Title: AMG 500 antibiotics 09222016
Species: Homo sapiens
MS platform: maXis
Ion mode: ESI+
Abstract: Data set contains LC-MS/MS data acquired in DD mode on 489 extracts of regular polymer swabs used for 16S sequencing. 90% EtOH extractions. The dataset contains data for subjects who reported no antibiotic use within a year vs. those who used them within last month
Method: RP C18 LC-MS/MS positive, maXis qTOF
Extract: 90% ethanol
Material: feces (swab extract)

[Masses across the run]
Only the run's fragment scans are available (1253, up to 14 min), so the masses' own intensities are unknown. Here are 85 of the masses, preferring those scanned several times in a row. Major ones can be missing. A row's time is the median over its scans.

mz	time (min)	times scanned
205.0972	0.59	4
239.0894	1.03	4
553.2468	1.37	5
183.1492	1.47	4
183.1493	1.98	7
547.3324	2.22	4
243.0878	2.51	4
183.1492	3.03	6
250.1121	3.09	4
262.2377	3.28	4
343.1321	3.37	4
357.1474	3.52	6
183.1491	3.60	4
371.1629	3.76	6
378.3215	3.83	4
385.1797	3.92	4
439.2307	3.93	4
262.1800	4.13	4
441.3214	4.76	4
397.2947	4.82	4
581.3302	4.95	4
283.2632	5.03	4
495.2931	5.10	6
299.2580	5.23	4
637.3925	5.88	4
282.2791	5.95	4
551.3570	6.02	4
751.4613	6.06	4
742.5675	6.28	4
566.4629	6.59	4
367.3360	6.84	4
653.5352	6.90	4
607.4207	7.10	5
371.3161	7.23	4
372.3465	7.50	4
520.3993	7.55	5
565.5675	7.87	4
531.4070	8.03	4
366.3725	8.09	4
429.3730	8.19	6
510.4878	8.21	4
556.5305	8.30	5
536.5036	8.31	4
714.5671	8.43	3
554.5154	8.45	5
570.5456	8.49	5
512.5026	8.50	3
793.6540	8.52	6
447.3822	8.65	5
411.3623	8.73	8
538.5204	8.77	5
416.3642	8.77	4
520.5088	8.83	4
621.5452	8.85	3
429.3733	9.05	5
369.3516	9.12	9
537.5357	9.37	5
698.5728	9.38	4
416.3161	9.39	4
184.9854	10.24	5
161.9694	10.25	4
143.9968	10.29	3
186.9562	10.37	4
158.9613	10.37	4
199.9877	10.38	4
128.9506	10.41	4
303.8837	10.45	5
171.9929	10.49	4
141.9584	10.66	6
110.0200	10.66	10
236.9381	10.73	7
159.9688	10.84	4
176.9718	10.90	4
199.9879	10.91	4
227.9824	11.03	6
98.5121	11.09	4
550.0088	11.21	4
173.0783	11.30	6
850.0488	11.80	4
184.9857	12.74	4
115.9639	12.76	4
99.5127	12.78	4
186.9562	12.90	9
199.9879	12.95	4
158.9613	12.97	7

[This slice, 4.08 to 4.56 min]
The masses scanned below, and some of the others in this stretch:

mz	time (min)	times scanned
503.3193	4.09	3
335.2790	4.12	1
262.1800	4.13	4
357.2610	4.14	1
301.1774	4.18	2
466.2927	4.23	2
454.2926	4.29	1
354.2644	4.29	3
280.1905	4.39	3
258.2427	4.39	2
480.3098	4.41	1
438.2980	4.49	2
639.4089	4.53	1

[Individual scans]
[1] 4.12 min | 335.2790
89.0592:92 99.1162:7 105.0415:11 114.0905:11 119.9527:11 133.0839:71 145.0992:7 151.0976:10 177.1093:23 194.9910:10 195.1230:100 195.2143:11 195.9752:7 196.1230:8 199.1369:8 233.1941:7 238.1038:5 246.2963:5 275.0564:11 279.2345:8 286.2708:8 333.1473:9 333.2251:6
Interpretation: C18H39O5+; most likely C18H38O5 as [M+H]+. No structure assigned. Likely class: Organooxygen compounds. A better scan would help confirm this.
Fragment ions: m/z 99.1162 C7H15+ | m/z 195.1230 C8H19O5+
Possible structures for C18H38O5 [M+H]+ (probability): 0.16 2-[2-[2-(2-decoxyethoxy)ethoxy]ethoxy]ethanol, CCCCCCCCCCOCCOCCOCCOCCO | 0.03 2-[2-[2-[2-(3-methylnonoxy)ethoxy]ethoxy]ethoxy]ethanol, CCCCCCC(C)CCOCCOCCOCCOCCO | 0.81 other

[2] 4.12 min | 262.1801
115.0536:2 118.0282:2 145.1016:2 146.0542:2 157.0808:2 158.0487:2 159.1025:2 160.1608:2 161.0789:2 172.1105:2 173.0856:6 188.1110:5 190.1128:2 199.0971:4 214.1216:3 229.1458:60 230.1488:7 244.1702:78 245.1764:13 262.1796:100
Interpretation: C16H24NO2+; most likely C16H23NO2 as [M+H]+. No structure assigned.
Fragment ions: m/z 214.1216 C14H16NO+ | m/z 229.1458 C15H19NO+• | m/z 244.1702 C16H22NO+ | m/z 262.1796 C16H24NO2+ precursor

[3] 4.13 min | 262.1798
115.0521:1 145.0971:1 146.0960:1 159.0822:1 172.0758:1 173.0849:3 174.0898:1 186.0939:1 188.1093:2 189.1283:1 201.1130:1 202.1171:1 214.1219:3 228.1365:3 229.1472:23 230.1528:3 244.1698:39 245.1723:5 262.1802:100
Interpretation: Ion formula C16H24NO2+; adduct and structure open. A better scan would help confirm this.
Fragment ions: m/z 214.1219 C14H16NO+ | m/z 228.1365 C15H18NO+ | m/z 244.1698 C16H22NO+ | m/z 262.1802 C16H24NO2+ precursor

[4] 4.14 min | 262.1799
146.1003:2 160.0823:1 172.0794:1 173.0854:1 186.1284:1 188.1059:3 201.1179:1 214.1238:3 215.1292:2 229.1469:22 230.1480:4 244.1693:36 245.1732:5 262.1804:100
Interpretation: Ion formula C16H24NO2+; adduct and structure open. A better scan would help confirm this.
Fragment ions: m/z 188.1059 C12H14NO+ | m/z 244.1693 C16H22NO+ | m/z 262.1804 C16H24NO2+ precursor

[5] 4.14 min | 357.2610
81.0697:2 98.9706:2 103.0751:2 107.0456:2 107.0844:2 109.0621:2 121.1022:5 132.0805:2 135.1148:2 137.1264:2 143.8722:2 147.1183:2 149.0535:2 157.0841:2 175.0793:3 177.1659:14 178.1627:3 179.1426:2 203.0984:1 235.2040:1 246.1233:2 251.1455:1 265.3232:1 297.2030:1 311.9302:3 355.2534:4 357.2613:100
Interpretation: Appears at about the same time as scan 1, and together they fit one molecule, C18H38O5, as [M+H]+ there and [M+Na]+ here. So this ion is probably C18H38NaO5+.

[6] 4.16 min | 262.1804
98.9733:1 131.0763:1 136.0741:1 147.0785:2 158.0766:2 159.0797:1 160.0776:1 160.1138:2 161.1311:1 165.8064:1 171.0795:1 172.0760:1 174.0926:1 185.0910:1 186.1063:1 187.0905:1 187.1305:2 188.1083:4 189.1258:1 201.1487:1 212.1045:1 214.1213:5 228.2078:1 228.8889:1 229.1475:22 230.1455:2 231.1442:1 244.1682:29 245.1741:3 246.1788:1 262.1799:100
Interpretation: Ion formula C16H24NO2+; adduct and structure open. A better scan would help confirm this.
Fragment ions: m/z 161.1311 C12H17+ | m/z 189.1258 C13H17O+ | m/z 214.1213 C14H16NO+ | m/z 244.1682 C16H22NO+ | m/z 262.1799 C16H24NO2+ precursor

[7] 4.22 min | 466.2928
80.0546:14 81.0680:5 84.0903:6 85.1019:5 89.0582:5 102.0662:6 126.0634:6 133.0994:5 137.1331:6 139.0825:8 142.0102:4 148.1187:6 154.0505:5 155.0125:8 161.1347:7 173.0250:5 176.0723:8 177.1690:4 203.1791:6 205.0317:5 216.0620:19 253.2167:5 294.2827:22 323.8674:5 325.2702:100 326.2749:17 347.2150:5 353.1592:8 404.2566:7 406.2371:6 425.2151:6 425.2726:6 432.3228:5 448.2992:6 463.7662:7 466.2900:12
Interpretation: [M+H]+ of LPE 17:1, C22H44NO7P (rule-based lipid annotation).
Fragment ions: m/z 85.1019 C6H13+ | m/z 203.1791 C15H23+ | m/z 216.0620 C5H15NO6P+ | m/z 253.2167 C16H29O2+ | m/z 404.2566 C20H39NO5P+ | m/z 466.2900 C22H45NO7P+ precursor

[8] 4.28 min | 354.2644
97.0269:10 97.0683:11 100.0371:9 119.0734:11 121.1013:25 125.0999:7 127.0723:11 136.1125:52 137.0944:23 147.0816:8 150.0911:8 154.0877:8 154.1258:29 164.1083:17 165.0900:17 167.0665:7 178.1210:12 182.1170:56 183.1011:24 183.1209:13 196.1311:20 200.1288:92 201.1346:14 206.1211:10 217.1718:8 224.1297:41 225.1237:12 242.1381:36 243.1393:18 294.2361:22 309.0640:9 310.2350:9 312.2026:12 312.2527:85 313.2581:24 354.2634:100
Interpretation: Ion formula C20H36NO4+; adduct and structure open. A better scan would help confirm this.

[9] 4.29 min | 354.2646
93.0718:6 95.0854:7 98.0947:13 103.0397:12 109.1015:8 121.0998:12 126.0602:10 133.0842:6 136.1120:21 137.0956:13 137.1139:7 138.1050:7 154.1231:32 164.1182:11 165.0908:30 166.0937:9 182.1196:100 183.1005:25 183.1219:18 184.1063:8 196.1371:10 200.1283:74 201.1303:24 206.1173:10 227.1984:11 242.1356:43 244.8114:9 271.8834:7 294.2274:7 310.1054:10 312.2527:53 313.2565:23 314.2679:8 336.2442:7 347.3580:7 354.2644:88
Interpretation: Ion formula probably C20H36NO4+.

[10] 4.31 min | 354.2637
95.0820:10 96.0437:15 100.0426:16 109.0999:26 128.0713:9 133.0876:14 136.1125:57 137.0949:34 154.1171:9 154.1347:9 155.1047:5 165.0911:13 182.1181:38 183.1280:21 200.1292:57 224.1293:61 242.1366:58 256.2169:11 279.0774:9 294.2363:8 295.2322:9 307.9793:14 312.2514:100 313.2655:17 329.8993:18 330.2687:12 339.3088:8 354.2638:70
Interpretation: Ion formula C20H36NO4+; adduct and structure open. A better scan would help confirm this.

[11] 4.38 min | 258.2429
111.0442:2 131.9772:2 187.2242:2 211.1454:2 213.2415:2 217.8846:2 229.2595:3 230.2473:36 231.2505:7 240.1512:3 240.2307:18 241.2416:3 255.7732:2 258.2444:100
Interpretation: Neutral losses: H2O to 240.2307, CO to 230.2473. Tentative formulas, best first: C15H32NO2+ 0.93. If right, neutral C15H31NO2, [M+H]+. Under C15H32NO2+: assigned product ions: 240.2307 C15H30NO+, 230.2473 C14H32NO+.

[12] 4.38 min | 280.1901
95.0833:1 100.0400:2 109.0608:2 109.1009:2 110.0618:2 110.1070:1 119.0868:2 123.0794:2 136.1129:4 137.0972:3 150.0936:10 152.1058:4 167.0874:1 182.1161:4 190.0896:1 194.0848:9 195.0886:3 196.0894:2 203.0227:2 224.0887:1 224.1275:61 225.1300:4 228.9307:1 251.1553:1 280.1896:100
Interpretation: C16H26NO3+; most likely C16H25NO3 as [M+H]+. No structure assigned. A better scan would help confirm this.
Fragment ions: m/z 152.1058 C9H14NO+ | m/z 182.1161 C10H16NO2+ | m/z 224.1275 C12H18NO3+ | m/z 280.1896 C16H26NO3+ precursor
Possible structures for C16H25NO3 [M+H]+ (probability): 0.13 Axomadol, COc1cccc(C2(O)CC(O)CCC2CN(C)C)c1 | 0.87 other

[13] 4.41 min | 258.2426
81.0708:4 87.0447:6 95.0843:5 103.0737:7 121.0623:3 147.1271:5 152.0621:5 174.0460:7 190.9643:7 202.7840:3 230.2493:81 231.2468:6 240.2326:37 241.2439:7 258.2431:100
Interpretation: Ion formula probably C15H32NO2+. A better scan would help confirm this.

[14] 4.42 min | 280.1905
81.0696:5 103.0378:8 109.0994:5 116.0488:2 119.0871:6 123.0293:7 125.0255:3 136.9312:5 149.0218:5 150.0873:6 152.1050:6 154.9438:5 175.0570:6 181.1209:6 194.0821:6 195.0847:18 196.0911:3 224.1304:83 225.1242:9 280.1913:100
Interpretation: Ion formula C16H26NO3+; adduct and structure open. A better scan would help confirm this. Much of the strong signal is not assigned to this ion.

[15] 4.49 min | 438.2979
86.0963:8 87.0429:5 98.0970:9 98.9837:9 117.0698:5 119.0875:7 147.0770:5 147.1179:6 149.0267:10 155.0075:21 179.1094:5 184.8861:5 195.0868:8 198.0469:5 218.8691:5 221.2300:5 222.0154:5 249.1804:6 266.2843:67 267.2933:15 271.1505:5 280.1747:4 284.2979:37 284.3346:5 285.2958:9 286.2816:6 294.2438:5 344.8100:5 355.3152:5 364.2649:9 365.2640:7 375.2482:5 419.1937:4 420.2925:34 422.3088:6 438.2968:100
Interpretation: A weak lead: LPE O-16:1, C21H44NO6P, [M+H]+.

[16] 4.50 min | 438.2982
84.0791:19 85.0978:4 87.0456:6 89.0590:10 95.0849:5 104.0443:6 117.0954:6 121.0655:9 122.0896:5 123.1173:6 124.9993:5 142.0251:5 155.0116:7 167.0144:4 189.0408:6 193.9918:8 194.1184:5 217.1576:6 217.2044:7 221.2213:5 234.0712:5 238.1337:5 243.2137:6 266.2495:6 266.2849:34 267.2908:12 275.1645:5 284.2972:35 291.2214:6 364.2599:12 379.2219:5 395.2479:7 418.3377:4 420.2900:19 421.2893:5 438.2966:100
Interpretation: Ion formula probably C21H45NO6P+.

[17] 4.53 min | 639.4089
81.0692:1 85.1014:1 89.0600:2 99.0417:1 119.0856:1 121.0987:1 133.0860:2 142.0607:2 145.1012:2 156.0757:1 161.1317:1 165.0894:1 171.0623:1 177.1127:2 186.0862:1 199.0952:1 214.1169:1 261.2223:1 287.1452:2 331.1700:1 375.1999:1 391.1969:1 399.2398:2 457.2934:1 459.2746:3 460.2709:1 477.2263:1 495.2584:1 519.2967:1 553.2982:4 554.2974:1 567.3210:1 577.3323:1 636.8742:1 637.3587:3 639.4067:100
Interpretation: Tentatively Nonoxynol-9, CCCCCCCCCc1ccc(OCCOCCOCCOCCOCCOCCOCCOCCOCCO)cc1 (C33H60O10, [M+Na]+). A better scan would help confirm this.
Fragment ions: m/z 81.0692 C6H9+ | m/z 85.1014 C6H13+ | m/z 89.0600 C4H9O2+ | m/z 99.0417 C3H8NaO2+ | m/z 119.0856 C9H11+ | m/z 133.0860 C6H13O3+ | m/z 145.1012 C11H13+ | m/z 161.1317 C12H17+ | m/z 171.0623 C6H12NaO4+ | m/z 199.0952 C10H15O4+ | m/z 287.1452 C12H24NaO6+ | m/z 331.1700 C23H23O2+ | m/z 391.1969 C18H31O9+ | m/z 553.2982 C27H46NaO10+ | m/z 639.4067 C33H60NaO10+ precursor
Possible structures for C33H60O10 [M+Na]+ (probability): 0.51 Nonoxynol-9, CCCCCCCCCc1ccc(OCCOCCOCCOCCOCCOCCOCCOCCOCCO)cc1 | 0.49 other

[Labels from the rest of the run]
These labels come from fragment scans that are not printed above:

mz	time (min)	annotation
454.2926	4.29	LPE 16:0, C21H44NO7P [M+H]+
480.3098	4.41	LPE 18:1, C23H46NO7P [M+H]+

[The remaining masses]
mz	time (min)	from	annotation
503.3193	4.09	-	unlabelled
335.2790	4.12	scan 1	probably C18H38O5 [M+H]+
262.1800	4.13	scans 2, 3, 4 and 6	probably C16H23NO2 [M+H]+
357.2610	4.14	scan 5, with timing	probably [M+Na]+ of the molecule that gives 335.2790 (C18H38O5)
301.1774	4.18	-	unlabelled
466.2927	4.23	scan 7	LPE 17:1, C22H44NO7P [M+H]+
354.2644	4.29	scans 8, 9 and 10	probably C20H36NO4+
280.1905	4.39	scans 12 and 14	probably C16H25NO3 [M+H]+
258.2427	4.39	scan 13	tentatively C15H32NO2+
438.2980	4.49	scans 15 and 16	tentatively LPE O-16:1, C21H44NO6P [M+H]+
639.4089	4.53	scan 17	tentatively Nonoxynol-9, C33H60O10 [M+Na]+, usually a lab contaminant

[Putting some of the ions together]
- At 4.12 min, 2 masses probably come from one molecule, C18H38O5: 335.2790 [M+H]+ and 357.2610 [M+Na]+.